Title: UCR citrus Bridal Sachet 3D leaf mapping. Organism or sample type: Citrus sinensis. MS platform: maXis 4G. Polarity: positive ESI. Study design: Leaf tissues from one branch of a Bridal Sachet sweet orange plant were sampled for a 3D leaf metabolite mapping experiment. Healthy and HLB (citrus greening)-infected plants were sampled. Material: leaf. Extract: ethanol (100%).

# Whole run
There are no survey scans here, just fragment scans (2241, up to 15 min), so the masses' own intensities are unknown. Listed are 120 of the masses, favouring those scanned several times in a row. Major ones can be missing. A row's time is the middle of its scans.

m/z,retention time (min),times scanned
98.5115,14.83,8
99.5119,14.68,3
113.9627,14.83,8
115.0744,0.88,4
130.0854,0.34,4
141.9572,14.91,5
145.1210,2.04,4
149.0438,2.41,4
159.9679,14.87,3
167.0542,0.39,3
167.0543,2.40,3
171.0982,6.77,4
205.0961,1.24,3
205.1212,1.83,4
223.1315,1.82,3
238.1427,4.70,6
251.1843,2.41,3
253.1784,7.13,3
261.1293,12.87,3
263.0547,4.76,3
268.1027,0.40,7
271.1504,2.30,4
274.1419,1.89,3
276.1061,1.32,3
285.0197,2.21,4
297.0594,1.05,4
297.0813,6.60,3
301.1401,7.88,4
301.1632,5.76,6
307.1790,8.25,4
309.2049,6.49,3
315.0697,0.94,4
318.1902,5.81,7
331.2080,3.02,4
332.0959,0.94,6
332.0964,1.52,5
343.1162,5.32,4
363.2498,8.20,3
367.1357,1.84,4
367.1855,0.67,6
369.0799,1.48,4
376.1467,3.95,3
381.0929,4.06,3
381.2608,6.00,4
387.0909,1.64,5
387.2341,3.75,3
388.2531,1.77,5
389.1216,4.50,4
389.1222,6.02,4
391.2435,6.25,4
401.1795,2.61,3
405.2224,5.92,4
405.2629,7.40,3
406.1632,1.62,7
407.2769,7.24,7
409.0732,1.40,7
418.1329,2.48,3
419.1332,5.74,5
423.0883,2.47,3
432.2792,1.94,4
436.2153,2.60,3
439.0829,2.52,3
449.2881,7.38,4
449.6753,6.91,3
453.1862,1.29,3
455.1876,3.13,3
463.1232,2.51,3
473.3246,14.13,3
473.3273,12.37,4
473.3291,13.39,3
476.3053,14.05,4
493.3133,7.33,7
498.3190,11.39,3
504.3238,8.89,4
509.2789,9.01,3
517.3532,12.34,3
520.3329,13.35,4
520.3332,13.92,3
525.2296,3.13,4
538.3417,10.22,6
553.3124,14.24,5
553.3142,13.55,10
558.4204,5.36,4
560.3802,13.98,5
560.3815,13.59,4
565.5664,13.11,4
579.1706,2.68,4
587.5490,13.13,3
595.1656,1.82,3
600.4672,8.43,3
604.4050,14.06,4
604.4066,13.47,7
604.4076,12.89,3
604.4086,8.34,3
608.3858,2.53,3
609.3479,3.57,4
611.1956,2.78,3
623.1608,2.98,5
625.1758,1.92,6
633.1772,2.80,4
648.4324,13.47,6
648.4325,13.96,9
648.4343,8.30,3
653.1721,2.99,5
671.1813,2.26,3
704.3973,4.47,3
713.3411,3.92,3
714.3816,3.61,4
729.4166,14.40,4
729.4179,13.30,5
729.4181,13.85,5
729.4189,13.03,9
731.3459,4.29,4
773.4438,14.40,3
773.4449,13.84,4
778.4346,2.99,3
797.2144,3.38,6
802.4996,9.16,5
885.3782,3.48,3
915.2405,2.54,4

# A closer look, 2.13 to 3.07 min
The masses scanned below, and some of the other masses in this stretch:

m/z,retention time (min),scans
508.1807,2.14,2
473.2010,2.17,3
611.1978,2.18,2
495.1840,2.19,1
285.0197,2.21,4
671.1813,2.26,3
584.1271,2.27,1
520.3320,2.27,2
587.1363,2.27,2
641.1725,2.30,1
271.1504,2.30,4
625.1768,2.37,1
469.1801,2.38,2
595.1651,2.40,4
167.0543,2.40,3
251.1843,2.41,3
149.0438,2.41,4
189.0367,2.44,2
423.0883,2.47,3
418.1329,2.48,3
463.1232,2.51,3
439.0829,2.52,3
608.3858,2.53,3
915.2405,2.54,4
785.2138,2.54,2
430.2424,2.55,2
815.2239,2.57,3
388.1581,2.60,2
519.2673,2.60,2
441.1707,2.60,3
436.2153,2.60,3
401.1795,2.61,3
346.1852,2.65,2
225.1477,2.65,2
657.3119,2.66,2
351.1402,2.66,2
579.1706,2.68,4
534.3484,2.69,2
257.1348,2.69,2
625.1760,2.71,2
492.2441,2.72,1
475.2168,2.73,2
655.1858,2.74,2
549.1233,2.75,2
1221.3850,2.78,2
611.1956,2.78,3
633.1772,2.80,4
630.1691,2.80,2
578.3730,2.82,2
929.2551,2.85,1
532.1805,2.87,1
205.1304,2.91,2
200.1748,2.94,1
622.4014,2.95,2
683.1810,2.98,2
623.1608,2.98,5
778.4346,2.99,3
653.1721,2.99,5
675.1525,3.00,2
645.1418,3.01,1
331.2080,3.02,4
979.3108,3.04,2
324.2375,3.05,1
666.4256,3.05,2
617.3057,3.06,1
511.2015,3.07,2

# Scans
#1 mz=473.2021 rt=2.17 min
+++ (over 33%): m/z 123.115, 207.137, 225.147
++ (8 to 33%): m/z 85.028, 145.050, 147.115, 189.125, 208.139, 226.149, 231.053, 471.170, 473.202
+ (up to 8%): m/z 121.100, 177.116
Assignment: C22H33O11+; most likely C22H32O11 as [M+H]+. No structure assigned.
Peak assignments: 473.202 C22H33O11+ precursor; 225.147 C13H21O3+; 207.137 C13H19O2+; 189.125 C13H17O+; 147.115 C11H15+; 145.050 C6H9O4+; 121.100 C9H13+; 85.028 C4H5O2+

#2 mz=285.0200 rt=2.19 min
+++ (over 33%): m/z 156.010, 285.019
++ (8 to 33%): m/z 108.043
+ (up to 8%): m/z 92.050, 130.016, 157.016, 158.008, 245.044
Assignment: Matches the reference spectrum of Sulfachloropyridazine. Formula C10H9ClN4O2S, ion [M+H]+, structure Nc1ccc(S(=O)(=O)Nc2ccc(Cl)nn2)cc1. Could also be Sulfaclozine (Nc1ccc(S(=O)(=O)Nc2cncc(Cl)n2)cc1). Belongs to Benzenoids / Benzene and substituted derivatives.
Peak assignments: 285.019 C10H10ClN4O2S+ precursor; 156.010 C6H6NO2S+; 130.016 C4H5ClN3+; 108.043 C6H6NO+; 92.050 C6H6N+

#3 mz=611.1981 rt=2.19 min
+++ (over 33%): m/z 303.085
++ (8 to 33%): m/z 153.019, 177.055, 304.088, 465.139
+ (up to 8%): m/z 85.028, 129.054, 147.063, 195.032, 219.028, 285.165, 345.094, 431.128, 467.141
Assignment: C28H34O15, [M+H]+: Neohesperidin or an isomer (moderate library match). COc1ccc(C2CC(=O)c3c(O)cc(OC4OC(CO)C(O)C(O)C4OC4OC(C)C(O)C(O)C4O)cc3O2)cc1O The isomer 7-[(2-O-alpha-L-Rhamnopyranosyl-beta-D-glucopyranosyl)oxy]-4',5-dihydroxy-3'-methoxyflavanone (COc1cc(C2CC(=O)c3c(O)cc(OC4OC(CO)C(O)C(O)C4OC4OC(C)C(O)C(O)C4O)cc3O2)ccc1O) fits about as well. Class: Flavonoids.
Peak assignments: 465.139 C22H25O11+; 345.094 C18H17O7+; 303.085 C16H15O6+; 219.028 C11H7O5+; 177.055 C10H9O3+; 153.019 C7H5O4+; 129.054 C6H9O3+; 85.028 C4H5O2+

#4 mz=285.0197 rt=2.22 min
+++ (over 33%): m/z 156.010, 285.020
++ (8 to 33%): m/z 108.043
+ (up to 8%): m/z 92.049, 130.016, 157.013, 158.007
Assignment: C10H9ClN4O2S, seen as [M+H]+; assigned to Sulfachloropyridazine, Nc1ccc(S(=O)(=O)Nc2ccc(Cl)nn2)cc1. Likely class: Benzene and substituted derivatives.
Candidates for C10H9ClN4O2S [M+H]+, with the chance of each: Sulfachloropyridazine, Nc1ccc(S(=O)(=O)Nc2ccc(Cl)nn2)cc1 (0.91); Sulfaclozine, Nc1ccc(S(=O)(=O)Nc2cncc(Cl)n2)cc1 (0.04); something else (0.05)
Peak assignments: 285.020 C10H10ClN4O2S+ precursor; 156.010 C6H6NO2S+; 130.016 C4H5ClN3+; 108.043 C6H6NO+

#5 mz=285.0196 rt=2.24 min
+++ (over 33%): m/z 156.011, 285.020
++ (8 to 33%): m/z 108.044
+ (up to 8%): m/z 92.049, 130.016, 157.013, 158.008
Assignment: C10H9ClN4O2S, seen as [M+H]+; assigned to Sulfachloropyridazine, Nc1ccc(S(=O)(=O)Nc2ccc(Cl)nn2)cc1. Likely class: Benzene and substituted derivatives.
Candidates for C10H9ClN4O2S [M+H]+, with the chance of each: Sulfachloropyridazine, Nc1ccc(S(=O)(=O)Nc2ccc(Cl)nn2)cc1 (0.91); Sulfaclozine, Nc1ccc(S(=O)(=O)Nc2cncc(Cl)n2)cc1 (0.04); something else (0.05)
Peak assignments: 285.020 C10H10ClN4O2S+ precursor; 156.011 C6H6NO2S+; 130.016 C4H5ClN3+; 108.044 C6H6NO+; 92.049 C6H6N+

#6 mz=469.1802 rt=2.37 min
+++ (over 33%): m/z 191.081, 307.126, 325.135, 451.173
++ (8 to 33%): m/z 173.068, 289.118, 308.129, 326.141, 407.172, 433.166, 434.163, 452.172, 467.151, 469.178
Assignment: Best formula C20H21FN10O3 as [M+H]+; not identified further.
Peak assignments: 451.173 C20H20FN10O2+ (H2O lost); 434.163 C20H20N9O3+ (H2FN lost); 433.166 C20H18FN10O+ (2 H2O lost)

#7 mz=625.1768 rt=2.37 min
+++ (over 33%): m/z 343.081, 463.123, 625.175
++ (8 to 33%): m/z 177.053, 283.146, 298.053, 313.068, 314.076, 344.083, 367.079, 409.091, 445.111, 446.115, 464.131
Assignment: Composition C28H33O16+; not identified further.
Peak assignments: 625.175 C28H33O16+ precursor; 463.123 C22H23O11+; 445.111 C22H21O10+; 367.079 C20H15O7+; 343.081 C18H15O7+; 313.068 C17H13O6+; 283.146 C22H19+; 177.053 C10H9O3+

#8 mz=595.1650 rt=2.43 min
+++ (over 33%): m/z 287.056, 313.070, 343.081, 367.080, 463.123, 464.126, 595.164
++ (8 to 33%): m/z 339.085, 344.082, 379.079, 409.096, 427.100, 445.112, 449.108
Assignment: Composition C27H31O15+; not identified further.
Peak assignments: 595.164 C27H31O15+ precursor; 463.123 C22H23O11+; 449.108 C21H21O11+; 445.112 C22H21O10+; 427.100 C22H19O9+; 409.096 C15H21O13+; 367.080 C20H15O7+; 343.081 C18H15O7+; 339.085 C19H15O6+; 313.070 C17H13O6+; 287.056 C15H11O6+

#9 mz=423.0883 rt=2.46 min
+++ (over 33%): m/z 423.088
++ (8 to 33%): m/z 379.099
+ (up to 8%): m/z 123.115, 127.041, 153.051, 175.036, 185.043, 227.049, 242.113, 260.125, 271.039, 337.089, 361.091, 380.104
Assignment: C17H20NaO11+; most likely C17H20O11 as [M+Na]+. No structure assigned.
Peak assignments: 423.088 C17H20NaO11+ precursor; 379.099 C16H20NaO9+ (CO2 lost); 361.091 C16H18NaO8+ (CH2O3 lost); 337.089 C14H18NaO8+ (C3H2O3 lost); 271.039 C9H12NaO8+; 175.036 C8H8NaO3+; 153.051 C6H10NaO3+

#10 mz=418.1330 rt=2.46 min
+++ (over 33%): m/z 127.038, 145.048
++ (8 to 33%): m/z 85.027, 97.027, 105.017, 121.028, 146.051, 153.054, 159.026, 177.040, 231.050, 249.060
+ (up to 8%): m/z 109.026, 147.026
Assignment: Appears at about the same time as scan 9, and the two masses fit one molecule, C17H20O11, as [M+Na]+ there and [M+NH4]+ here. That would make the ion C17H24NO11+.
Candidates for C17H20O11 [M+NH4]+, with the chance of each: COC(=O)c1ccccc1OC1OC(COC(=O)CC(=O)O)C(O)C(O)C1O (in silico) (0.11); something else (0.89)
Peak assignments: 249.060 C9H13O8+; 231.050 C9H11O7+; 177.040 C6H9O6+; 153.054 C8H9O3+; 145.048 C6H9O4+; 127.038 C6H7O3+; 121.028 C7H5O2+; 105.017 C3H5O4+; 97.027 C5H5O2+; 85.027 C4H5O2+

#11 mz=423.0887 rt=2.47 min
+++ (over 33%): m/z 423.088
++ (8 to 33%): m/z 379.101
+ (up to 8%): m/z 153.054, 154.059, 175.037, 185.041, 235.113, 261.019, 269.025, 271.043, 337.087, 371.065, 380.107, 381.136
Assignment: C17H20NaO11+; most likely C17H20O11 as [M+Na]+. No structure assigned. Likely class: Organooxygen compounds.
Candidates for C17H20O11 [M+Na]+, with the chance of each: COC(=O)c1ccccc1OC1OC(COC(=O)CC(=O)O)C(O)C(O)C1O (in silico) (0.21); something else (0.79)
Peak assignments: 423.088 C17H20NaO11+ precursor; 379.101 C16H20NaO9+ (CO2 lost); 337.087 C14H18NaO8+ (C3H2O3 lost); 269.025 C9H10NaO8+; 261.019 C7H10NaO9+; 185.041 C6H10NaO5+; 153.054 C8H9O3+

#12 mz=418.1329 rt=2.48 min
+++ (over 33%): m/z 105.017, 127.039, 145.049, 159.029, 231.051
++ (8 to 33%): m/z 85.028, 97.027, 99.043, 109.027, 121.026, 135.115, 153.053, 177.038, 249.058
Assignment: Elutes with scan 9, and together they fit one molecule, C17H20O11, as [M+Na]+ there and [M+NH4]+ here. The ion is then C17H24NO11+.
Candidates for C17H20O11 [M+NH4]+, with the chance of each: COC(=O)c1ccccc1OC1OC(COC(=O)CC(=O)O)C(O)C(O)C1O (in silico) (0.11); something else (0.89)
Peak assignments: 249.058 C9H13O8+; 177.038 C6H9O6+; 159.029 C6H7O5+; 153.053 C8H9O3+; 145.049 C6H9O4+; 135.115 C10H15+; 127.039 C6H7O3+; 109.027 C6H5O2+; 105.017 C3H5O4+; 99.043 C5H7O2+; 97.027 C5H5O2+; 85.028 C4H5O2+

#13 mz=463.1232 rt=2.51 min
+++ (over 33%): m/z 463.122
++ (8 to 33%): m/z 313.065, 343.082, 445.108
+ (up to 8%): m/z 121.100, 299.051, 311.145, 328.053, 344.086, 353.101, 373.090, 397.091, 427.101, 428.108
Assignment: Composition C22H23O11+; not identified further. Likely class: Flavonoids.
Peak assignments: 463.122 C22H23O11+ precursor; 445.108 C22H21O10+ (H2O lost); 427.101 C22H19O9+ (2 H2O lost); 397.091 C21H17O8+; 373.090 C19H17O8+ (C3H6O3 lost); 353.101 C20H17O6+; 343.082 C18H15O7+; 299.051 C16H11O6+; 121.100 C9H13+

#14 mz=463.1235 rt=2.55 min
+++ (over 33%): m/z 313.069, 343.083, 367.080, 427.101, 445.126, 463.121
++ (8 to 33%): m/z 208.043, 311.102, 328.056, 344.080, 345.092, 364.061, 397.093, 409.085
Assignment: Composition C22H23O11+; not identified further.
Peak assignments: 463.121 C22H23O11+ precursor; 427.101 C22H19O9+ (2 H2O lost); 397.093 C21H17O8+; 367.080 C20H15O7+; 343.083 C18H15O7+; 313.069 C17H13O6+

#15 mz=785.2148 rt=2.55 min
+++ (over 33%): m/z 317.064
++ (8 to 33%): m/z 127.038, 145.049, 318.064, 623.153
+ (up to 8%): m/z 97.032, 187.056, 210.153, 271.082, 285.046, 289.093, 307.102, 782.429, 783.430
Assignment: C34H41O21+; most likely C34H40O21 as [M+H]+. No structure assigned.
Peak assignments: 623.153 C28H31O16+; 317.064 C16H13O7+; 307.102 C12H19O9+; 271.082 C12H15O7+; 145.049 C6H9O4+; 127.038 C6H7O3+

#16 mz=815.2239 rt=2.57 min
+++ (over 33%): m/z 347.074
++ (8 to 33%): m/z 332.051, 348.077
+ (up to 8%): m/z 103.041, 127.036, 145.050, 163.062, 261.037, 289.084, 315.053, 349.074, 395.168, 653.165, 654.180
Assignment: C35H43O22+; most likely C35H42O22 as [M+H]+. No structure assigned.
Candidates for C35H42O22 [M+H]+, with the chance of each: COc1cc(-c2oc3c(OC)c(O)cc(O)c3c(=O)c2OC2OC(COC(=O)CC(C)(O)CC(=O)OC3OC(CO)C(O)C(O)C3O)C(O)C(O)C2O)ccc1O (0.16); something else (0.84)
Peak assignments: 653.165 C29H33O17+; 347.074 C17H15O8+

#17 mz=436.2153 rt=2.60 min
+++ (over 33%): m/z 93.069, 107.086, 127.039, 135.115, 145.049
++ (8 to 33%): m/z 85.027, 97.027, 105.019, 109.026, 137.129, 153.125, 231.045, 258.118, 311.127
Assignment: Composition C19H34NO10+; not identified further. Likely class: Prenol lipids.
Peak assignments: 258.118 C8H20NO8+; 153.125 C10H17O+; 145.049 C6H9O4+; 135.115 C10H15+; 127.039 C6H7O3+; 107.086 C8H11+; 97.027 C5H5O2+; 93.069 C7H9+; 85.027 C4H5O2+

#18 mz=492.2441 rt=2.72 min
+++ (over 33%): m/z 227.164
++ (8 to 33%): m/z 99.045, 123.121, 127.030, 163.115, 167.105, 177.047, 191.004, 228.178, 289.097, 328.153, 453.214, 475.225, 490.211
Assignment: Ion formula probably C22H38NO11+. This ion alone may not settle the call.

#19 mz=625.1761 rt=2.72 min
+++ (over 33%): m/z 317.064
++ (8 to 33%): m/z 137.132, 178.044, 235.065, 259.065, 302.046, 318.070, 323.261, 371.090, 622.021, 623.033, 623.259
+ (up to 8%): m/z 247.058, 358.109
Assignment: Composition C28H33O16+; not identified further.
Peak assignments: 317.064 C16H13O7+; 259.065 C7H15O10+; 247.058 C13H11O5+; 137.132 C10H17+

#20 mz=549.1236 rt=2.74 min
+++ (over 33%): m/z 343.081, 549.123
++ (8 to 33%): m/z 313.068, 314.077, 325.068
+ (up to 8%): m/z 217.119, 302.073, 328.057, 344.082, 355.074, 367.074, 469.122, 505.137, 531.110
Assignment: Composition C25H25O14+; not identified further.
Peak assignments: 549.123 C25H25O14+ precursor; 531.110 C25H23O13+ (H2O lost); 343.081 C18H15O7+; 325.068 C18H13O6+; 313.068 C17H13O6+

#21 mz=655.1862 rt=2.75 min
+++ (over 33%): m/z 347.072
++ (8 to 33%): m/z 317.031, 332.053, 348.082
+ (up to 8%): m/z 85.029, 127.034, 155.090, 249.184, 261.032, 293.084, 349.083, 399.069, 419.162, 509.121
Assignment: Composition C29H35O17+; not identified further.
Peak assignments: 399.069 C20H15O9+; 349.083 C24H13O3+; 347.072 C17H15O8+; 317.031 C15H9O8+; 293.084 C11H17O9+; 249.184 C16H25O2+; 85.029 C4H5O2+

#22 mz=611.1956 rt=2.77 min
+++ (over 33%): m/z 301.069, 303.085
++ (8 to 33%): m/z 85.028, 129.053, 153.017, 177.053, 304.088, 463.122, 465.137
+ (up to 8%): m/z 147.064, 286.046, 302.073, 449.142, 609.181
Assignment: Tentative: Hesperidin (C28H34O15, [M+H]+), COc1ccc(C2CC(=O)c3c(O)cc(OC4OC(COC5OC(C)C(O)C(O)C5O)C(O)C(O)C4O)cc3O2)cc1O, or a close isomer. Alternative with the same formula: Neohesperidin (COc1ccc(C2CC(=O)c3c(O)cc(OC4OC(CO)C(O)C(O)C4OC4OC(C)C(O)C(O)C4O)cc3O2)cc1O).
Peak assignments: 449.142 C22H25O10+; 303.085 C16H15O6+; 301.069 C16H13O6+; 177.053 C10H9O3+; 153.017 C7H5O4+; 129.053 C6H9O3+; 85.028 C4H5O2+

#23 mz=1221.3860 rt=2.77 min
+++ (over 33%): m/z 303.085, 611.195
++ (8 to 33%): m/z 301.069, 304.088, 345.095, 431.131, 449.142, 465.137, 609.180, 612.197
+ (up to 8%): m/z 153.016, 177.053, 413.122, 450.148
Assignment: Comes out with scan 22, and together they fit one molecule, C28H34O15, as [M+H]+ there and [2M+H]+ here. So this ion is probably C56H69O30+.
Peak assignments: 465.137 C22H25O11+; 449.142 C22H25O10+; 431.131 C22H23O9+; 413.122 C22H21O8+; 345.095 C18H17O7+; 303.085 C16H15O6+; 301.069 C16H13O6+; 177.053 C10H9O3+; 153.016 C7H5O4+

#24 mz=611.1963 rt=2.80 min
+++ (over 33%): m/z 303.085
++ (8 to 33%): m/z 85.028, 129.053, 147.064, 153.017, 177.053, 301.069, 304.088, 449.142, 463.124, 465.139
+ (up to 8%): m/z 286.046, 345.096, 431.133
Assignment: Level 3: C28H34O15 | [M+H]+ | Hesperidin or isomer | COc1ccc(C2CC(=O)c3c(O)cc(OC4OC(COC5OC(C)C(O)C(O)C5O)C(O)C(O)C4O)cc3O2)cc1O The spectrum does not separate it from Neohesperidin (COc1ccc(C2CC(=O)c3c(O)cc(OC4OC(CO)C(O)C(O)C4OC4OC(C)C(O)C(O)C4O)cc3O2)cc1O).
Peak assignments: 465.139 C22H25O11+; 449.142 C22H25O10+; 431.133 C22H23O9+; 345.096 C18H17O7+; 303.085 C16H15O6+; 177.053 C10H9O3+; 153.017 C7H5O4+; 147.064 C6H11O4+; 129.053 C6H9O3+; 85.028 C4H5O2+

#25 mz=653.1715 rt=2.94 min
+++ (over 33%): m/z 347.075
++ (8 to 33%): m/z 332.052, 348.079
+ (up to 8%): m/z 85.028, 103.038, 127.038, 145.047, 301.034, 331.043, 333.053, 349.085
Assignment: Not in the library, but it fragments like Spinacetin 3-gentiobioside (COc1cc(-c2oc3cc(O)c(OC)c(O)c3c(=O)c2OC2OC(COC3OC(CO)C(O)C(O)C3O)C(O)C(O)C2O)ccc1O) offset by -18.0106 = -H2O. That gives C29H33O17+. Most simply water lost: an anhydro form, or an in-source dehydration ion of the same compound, position undetermined. The formula is firmer than the structure.
Peak assignments: 347.075 C17H15O8+; 331.043 C16H11O8+; 127.038 C6H7O3+; 85.028 C4H5O2+

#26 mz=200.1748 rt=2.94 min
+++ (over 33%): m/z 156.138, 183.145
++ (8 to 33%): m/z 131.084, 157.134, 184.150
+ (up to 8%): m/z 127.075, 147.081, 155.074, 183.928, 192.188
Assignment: Composition C10H22N3O+; not identified further. This ion alone may not settle the call.

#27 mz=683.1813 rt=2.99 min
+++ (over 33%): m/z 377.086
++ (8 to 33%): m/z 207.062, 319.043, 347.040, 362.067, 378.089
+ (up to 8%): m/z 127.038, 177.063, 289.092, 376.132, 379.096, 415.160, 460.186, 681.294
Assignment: C30H35O18+; most likely C30H34O18 as [M+H]+. No structure assigned.
Peak assignments: 415.160 C19H27O10+; 377.086 C18H17O9+; 347.040 C16H11O9+; 319.043 C15H11O8+; 289.092 C12H17O8+; 127.038 C6H7O3+

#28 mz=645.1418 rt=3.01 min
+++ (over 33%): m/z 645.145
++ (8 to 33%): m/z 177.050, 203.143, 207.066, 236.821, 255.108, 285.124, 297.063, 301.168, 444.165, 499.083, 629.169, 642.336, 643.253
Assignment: Ion formula probably C28H30NaO16+. A better scan would help confirm this.

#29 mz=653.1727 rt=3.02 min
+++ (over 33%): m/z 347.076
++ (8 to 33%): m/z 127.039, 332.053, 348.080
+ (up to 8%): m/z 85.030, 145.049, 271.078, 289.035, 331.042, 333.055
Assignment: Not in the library, but it fragments like Spinacetin 3-gentiobioside (COc1cc(-c2oc3cc(O)c(OC)c(O)c3c(=O)c2OC2OC(COC3OC(CO)C(O)C(O)C3O)C(O)C(O)C2O)ccc1O) offset by -18.0106 = -H2O. Ion formula C29H33O17+. Suggests water lost: an anhydro form, or an in-source dehydration ion of the same compound. The scaffold is a hypothesis.
Peak assignments: 347.076 C17H15O8+; 331.042 C16H11O8+; 289.035 C14H9O7+; 145.049 C6H9O4+; 127.039 C6H7O3+

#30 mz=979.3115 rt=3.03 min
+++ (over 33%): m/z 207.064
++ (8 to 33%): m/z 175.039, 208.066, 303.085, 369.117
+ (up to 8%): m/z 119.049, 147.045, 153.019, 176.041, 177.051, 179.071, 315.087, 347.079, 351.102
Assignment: Composition C45H55O24+; not identified further.
Peak assignments: 369.117 C17H21O9+; 351.102 C24H15O3+; 303.085 C16H15O6+; 207.064 C11H11O4+; 175.039 C10H7O3+

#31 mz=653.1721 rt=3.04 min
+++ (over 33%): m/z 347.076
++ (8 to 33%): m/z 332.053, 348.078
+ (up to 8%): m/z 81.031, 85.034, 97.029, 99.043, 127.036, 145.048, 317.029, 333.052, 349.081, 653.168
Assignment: Composition C29H33O17+; not identified further.
Peak assignments: 653.168 C29H33O17+ precursor; 347.076 C17H15O8+; 145.048 C6H9O4+

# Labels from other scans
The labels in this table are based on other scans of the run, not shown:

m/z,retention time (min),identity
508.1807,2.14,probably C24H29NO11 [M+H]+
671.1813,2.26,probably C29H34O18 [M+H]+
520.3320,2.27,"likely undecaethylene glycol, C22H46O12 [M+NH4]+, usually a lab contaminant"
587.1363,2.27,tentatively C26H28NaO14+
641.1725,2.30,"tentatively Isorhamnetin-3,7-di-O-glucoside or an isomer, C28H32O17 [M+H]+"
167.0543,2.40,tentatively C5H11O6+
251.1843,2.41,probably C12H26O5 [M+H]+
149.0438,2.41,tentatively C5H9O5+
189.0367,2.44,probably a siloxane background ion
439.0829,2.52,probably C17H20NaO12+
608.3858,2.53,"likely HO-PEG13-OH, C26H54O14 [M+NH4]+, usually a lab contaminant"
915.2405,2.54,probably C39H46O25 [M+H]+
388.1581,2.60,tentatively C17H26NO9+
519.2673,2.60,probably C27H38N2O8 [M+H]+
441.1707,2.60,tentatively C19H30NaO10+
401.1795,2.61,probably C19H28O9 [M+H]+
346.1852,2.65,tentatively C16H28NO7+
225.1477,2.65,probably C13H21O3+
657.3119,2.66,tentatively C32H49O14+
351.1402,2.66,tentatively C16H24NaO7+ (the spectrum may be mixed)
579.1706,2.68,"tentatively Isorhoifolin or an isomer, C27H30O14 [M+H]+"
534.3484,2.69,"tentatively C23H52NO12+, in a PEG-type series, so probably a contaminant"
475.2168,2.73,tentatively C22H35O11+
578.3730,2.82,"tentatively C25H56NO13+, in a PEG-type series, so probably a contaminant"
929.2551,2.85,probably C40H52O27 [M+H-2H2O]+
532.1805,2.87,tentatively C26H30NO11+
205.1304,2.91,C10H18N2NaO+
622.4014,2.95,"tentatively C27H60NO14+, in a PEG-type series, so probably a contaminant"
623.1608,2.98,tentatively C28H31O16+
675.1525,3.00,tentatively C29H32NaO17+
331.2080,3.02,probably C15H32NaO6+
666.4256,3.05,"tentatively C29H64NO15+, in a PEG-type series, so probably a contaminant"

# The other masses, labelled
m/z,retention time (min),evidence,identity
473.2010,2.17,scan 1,probably C22H32O11 [M+H]+
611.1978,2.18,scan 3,"tentatively Neohesperidin or an isomer, C28H34O15 [M+H]+"
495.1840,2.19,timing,probably [M+Na]+ of the molecule that gives 473.2010 (C22H32O11)
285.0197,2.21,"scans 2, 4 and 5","putatively Sulfachloropyridazine or an isomer, C10H9ClN4O2S [M+H]+, often an added standard"
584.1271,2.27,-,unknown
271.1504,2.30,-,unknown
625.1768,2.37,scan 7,C28H33O16+
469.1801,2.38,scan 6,probably C20H21FN10O3 [M+H]+
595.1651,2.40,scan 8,C27H31O15+
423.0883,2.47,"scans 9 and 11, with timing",probably [M+Na]+ of the molecule that gives 418.1329 (C17H20O11)
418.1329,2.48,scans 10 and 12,probably C17H20O11 [M+NH4]+
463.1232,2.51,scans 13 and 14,C22H23O11+
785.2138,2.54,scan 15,probably C34H40O21 [M+H]+
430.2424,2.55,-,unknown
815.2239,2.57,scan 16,probably C35H42O22 [M+H]+
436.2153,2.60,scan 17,C19H34NO10+
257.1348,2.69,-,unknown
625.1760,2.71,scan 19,C28H33O16+
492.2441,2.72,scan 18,tentatively C22H38NO11+
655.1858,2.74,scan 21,C29H35O17+
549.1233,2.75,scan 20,C25H25O14+
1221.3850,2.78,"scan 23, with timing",probably [2M+H]+ of the molecule that gives 611.1956 (tentatively Hesperidin or an isomer)
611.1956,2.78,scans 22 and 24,"tentatively Hesperidin or an isomer, C28H34O15 [M+H]+"
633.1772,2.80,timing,probably [M+Na]+ of the molecule that gives 611.1956 (tentatively Hesperidin or an isomer)
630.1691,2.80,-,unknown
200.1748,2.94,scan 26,probably C10H22N3O+
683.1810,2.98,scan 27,probably C30H34O18 [M+H]+
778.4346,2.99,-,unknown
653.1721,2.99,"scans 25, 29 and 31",C29H33O17+
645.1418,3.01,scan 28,tentatively C28H30NaO16+
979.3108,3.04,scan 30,C45H55O24+
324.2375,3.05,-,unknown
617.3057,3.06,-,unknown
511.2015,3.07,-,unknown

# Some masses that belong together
- At 2.17 min, 2 masses probably come from one molecule, C22H32O11: 473.2010 [M+H]+ and 495.1840 [M+Na]+.
- At 2.48 min, 2 masses probably come from one molecule, C17H20O11: 418.1329 [M+NH4]+ and 423.0883 [M+Na]+.
- At 2.78 min, 3 masses probably come from one molecule, tentatively Hesperidin or an isomer (C28H34O15): 611.1956 [M+H]+, 633.1772 [M+Na]+ and 1221.3850 [2M+H]+.